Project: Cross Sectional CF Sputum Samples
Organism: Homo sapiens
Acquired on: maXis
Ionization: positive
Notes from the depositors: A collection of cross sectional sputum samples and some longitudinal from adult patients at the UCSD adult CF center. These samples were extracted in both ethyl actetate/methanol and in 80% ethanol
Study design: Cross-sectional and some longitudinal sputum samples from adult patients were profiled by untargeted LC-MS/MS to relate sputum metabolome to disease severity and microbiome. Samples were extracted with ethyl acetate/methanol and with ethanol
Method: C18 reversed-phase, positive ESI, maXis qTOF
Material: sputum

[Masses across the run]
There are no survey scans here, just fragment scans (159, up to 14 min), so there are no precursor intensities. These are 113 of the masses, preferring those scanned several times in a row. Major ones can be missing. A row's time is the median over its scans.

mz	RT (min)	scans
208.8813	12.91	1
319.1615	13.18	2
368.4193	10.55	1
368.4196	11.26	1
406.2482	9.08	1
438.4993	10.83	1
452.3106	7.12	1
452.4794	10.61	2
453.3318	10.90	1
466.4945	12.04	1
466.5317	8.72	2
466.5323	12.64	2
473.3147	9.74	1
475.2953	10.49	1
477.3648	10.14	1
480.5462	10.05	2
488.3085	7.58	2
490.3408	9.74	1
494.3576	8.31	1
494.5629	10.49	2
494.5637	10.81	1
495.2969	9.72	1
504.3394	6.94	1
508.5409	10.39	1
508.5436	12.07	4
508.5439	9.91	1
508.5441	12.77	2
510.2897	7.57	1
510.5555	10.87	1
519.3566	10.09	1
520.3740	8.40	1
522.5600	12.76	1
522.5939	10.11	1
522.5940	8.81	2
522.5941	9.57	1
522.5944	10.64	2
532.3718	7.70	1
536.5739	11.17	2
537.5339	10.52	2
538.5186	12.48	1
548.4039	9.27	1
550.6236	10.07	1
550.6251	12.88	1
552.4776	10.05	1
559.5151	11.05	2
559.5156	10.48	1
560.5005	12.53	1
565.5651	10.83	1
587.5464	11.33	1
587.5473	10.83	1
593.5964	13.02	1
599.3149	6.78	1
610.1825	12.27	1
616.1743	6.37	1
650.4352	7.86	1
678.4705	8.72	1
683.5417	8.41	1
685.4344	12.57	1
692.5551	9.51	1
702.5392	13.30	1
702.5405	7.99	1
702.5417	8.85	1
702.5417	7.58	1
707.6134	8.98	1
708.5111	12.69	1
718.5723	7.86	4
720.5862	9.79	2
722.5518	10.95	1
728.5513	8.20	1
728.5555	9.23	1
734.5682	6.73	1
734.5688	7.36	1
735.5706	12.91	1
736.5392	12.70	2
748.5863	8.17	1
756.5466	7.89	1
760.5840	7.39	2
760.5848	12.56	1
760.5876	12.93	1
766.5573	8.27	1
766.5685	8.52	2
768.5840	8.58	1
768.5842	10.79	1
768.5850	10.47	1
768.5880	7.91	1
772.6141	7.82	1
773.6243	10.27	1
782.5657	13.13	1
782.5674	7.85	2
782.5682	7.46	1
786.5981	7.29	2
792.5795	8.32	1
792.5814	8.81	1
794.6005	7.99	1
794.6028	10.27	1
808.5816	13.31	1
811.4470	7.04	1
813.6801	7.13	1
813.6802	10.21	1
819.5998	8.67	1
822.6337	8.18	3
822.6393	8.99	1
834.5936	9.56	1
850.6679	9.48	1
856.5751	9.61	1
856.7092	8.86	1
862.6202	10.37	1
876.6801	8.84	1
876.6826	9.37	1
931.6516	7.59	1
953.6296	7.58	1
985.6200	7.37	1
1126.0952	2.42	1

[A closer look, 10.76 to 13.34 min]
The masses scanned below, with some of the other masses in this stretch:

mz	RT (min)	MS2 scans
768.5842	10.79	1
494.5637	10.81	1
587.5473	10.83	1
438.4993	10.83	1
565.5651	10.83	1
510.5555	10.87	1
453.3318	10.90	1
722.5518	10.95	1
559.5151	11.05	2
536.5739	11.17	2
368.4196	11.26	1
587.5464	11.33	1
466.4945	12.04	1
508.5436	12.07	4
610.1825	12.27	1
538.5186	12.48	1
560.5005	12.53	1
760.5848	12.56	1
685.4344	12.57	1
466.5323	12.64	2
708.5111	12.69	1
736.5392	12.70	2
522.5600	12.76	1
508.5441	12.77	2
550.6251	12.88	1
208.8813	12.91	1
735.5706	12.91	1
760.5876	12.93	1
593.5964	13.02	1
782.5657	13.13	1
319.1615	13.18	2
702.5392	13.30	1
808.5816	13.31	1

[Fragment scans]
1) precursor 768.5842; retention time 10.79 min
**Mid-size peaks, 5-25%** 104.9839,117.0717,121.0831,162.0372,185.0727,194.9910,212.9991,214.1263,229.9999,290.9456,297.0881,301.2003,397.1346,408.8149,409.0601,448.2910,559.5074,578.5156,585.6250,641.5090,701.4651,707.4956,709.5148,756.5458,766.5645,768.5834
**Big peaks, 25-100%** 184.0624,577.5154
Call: Tentative composition C44H83NO7P+. This scan alone may not settle the call. Much of the strong signal is not assigned to this ion.

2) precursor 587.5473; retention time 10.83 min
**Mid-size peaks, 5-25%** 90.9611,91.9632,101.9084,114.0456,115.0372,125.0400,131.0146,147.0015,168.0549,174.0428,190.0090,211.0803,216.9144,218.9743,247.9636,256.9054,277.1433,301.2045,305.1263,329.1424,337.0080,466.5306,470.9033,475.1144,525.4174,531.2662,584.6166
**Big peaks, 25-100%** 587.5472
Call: Tentative composition C36H72N2NaO2+. Another ion of the same compound would help confirm this.

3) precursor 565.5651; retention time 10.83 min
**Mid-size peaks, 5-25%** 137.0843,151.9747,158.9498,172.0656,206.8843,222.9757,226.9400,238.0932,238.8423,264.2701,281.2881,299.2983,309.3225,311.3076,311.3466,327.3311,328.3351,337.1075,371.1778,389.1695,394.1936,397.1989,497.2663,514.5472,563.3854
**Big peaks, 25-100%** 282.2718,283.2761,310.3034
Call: Tentative composition C36H73N2O2+. This scan alone may not settle the call. Much of the strong signal is not assigned to this ion.

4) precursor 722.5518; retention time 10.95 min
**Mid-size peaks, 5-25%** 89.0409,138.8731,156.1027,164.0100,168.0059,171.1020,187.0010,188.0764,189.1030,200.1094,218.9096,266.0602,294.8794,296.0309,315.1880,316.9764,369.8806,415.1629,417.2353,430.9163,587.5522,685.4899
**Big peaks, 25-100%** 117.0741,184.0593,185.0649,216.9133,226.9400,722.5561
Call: Tentative composition C40H77NNaO8+. Another ion of the same compound would help confirm this. Much of the strong signal is not assigned to this ion.

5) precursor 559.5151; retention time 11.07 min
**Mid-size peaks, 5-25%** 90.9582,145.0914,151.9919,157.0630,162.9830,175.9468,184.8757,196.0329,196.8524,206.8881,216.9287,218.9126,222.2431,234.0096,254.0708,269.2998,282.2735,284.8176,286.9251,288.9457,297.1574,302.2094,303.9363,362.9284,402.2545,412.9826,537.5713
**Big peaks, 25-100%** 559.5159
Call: Tentative composition C34H68N2NaO2+. Another ion of the same compound would help confirm this.

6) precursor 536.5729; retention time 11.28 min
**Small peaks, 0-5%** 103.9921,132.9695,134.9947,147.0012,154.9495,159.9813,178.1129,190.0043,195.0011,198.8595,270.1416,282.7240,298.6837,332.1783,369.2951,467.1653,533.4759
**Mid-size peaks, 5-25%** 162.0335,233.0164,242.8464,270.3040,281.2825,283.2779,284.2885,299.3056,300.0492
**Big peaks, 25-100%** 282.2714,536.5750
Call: Tentative composition C36H74NO+. This scan alone may not settle the call.

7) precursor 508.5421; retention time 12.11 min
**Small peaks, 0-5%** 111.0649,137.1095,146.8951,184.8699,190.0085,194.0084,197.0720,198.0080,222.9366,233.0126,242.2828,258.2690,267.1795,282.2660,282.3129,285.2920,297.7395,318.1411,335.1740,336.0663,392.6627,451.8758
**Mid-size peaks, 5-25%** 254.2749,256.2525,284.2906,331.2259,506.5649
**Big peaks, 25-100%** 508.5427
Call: Tentative composition C34H70NO+. This scan alone may not settle the call.

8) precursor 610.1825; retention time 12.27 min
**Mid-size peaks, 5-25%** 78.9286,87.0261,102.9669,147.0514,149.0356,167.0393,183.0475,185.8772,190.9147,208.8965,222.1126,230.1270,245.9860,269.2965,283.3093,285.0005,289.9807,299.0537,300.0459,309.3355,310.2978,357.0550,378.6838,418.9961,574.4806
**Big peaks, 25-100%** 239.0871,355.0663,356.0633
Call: Likely siloxane background ion. This scan alone may not settle the call.

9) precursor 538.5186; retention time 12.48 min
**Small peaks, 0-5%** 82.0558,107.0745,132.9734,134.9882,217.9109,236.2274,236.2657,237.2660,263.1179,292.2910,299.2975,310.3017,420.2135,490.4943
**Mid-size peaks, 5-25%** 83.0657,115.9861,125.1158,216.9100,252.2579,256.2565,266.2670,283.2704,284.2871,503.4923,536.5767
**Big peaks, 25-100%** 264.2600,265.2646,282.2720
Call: Composition C34H68NO3+; not identified further. This scan alone may not settle the call. Much of the strong signal is not assigned to this ion.

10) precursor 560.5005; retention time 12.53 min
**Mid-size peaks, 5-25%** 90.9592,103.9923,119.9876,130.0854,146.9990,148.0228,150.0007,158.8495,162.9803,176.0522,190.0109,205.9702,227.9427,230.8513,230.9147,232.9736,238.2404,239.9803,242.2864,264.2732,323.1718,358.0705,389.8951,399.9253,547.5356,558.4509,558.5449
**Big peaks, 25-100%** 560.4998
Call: Composition C34H67NNaO3+; not identified further. Another ion of the same compound would help confirm this.

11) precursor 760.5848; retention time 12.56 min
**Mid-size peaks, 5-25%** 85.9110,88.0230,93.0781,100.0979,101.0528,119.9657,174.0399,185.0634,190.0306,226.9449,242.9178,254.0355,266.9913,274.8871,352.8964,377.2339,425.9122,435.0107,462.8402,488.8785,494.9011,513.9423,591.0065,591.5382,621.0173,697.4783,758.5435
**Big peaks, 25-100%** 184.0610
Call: Tentatively the lipid PC 34:1 (C42H83NO8P, [M]+).
Peaks:
- 377.2339 C22H33O5+
- 174.0399 C6H8NO5+

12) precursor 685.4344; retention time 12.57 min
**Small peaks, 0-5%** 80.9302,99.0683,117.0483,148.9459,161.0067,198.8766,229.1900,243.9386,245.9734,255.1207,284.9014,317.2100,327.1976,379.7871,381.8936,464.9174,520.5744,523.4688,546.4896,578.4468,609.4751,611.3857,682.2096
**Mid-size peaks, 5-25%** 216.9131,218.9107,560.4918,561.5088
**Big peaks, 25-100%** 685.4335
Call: Composition C42H63NaO4P+; not identified further. Another ion of the same compound would help confirm this.

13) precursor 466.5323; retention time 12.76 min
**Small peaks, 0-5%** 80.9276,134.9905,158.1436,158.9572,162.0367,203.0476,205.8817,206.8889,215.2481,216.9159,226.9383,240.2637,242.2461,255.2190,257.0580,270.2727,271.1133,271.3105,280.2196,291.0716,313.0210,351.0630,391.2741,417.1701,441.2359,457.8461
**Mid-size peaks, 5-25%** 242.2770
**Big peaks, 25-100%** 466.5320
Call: Tentative composition C32H68N+. This scan alone may not settle the call.

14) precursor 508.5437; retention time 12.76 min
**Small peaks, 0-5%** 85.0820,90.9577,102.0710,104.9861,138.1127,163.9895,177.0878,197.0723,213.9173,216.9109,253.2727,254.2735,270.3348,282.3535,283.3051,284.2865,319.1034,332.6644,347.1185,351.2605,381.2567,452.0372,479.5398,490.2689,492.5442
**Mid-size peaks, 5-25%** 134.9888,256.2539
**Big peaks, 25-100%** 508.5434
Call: Tentative composition C34H70NO+. This scan alone may not settle the call.

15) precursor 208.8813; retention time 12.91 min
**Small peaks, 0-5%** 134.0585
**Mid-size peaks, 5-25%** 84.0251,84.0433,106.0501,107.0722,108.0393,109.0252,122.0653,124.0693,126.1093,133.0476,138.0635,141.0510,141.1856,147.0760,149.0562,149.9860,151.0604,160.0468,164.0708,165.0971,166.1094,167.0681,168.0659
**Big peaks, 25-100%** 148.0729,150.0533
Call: Unassigned.

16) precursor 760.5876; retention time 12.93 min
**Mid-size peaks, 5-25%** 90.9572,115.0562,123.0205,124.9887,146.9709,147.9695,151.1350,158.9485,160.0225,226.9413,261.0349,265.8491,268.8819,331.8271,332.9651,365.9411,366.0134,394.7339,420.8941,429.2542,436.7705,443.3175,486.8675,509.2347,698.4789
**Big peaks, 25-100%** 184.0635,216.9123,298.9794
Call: Composition C42H83NO8P+; not identified further. This scan alone may not settle the call.

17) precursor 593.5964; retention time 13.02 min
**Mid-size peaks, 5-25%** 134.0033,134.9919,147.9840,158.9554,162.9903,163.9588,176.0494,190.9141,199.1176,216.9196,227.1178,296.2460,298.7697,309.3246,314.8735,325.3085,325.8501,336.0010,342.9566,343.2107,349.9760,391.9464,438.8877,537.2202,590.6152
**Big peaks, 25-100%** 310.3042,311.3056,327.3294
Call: Tentative composition C38H77N2O2+. This scan alone may not settle the call. Much of the strong signal is not assigned to this ion.

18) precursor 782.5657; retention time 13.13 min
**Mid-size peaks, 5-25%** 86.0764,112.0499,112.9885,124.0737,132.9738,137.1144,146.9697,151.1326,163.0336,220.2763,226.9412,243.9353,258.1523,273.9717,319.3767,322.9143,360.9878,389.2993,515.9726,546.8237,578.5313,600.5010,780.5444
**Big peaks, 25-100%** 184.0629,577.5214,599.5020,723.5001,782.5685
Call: Tentatively the lipid PC O-34:2;O (C42H82NO8P, [M+Na]+).

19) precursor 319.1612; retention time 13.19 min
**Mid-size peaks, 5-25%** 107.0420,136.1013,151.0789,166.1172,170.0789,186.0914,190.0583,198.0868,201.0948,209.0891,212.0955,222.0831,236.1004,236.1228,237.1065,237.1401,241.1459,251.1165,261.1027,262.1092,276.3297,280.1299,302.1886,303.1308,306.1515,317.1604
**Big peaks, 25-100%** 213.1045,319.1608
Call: Unknown.

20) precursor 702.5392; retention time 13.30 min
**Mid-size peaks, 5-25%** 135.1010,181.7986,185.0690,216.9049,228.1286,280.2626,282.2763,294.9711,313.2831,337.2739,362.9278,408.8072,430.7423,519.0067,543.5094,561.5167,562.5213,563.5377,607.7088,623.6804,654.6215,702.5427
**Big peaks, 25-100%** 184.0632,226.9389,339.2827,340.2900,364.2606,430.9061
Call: Composition C39H77NO7P+; not identified further. This scan alone may not settle the call.

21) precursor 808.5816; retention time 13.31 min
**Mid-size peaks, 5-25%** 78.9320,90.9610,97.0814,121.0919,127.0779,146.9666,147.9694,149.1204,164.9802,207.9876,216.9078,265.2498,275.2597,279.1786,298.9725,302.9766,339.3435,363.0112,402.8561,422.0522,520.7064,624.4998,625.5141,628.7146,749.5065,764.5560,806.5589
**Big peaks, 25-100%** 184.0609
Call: Tentatively the lipid PC O-36:3;O (C44H84NO8P, [M+Na]+).
Peaks:
- 749.5065 C41H75NaO8P+
- 275.2597 C16H35O3+
- 265.2498 C16H34NaO+

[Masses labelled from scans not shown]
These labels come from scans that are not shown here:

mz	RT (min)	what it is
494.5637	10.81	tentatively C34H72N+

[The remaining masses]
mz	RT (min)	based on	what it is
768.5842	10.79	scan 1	tentatively C44H83NO7P+ (the spectrum may be mixed)
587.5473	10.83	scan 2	tentatively C36H72N2NaO2+
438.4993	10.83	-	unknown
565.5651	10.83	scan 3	tentatively C36H73N2O2+ (the spectrum may be mixed)
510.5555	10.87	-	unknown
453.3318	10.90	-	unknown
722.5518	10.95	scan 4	tentatively C40H77NNaO8+ (the spectrum may be mixed)
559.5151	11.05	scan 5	tentatively C34H68N2NaO2+
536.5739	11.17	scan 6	tentatively C36H74NO+
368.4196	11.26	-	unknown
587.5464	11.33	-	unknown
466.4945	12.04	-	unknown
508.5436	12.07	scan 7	tentatively C34H70NO+
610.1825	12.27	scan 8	probably a siloxane background ion
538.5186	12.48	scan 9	probably C34H68NO3+ (the spectrum may be mixed)
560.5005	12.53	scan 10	probably C34H67NNaO3+
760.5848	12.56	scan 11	tentatively PC 34:1, C42H83NO8P [M]+
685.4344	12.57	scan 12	probably C42H63NaO4P+
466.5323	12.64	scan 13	tentatively C32H68N+
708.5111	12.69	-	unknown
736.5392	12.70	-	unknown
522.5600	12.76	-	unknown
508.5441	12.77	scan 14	tentatively C34H70NO+
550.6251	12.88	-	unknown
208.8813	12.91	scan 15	unknown
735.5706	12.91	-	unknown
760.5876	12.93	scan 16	probably C42H83NO8P+
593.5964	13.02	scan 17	tentatively C38H77N2O2+ (the spectrum may be mixed)
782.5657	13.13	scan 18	tentatively PC O-34:2;O, C42H82NO8P [M+Na]+
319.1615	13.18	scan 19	unknown
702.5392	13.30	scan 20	probably C39H77NO7P+
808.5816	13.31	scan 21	tentatively PC O-36:3;O, C44H84NO8P [M+Na]+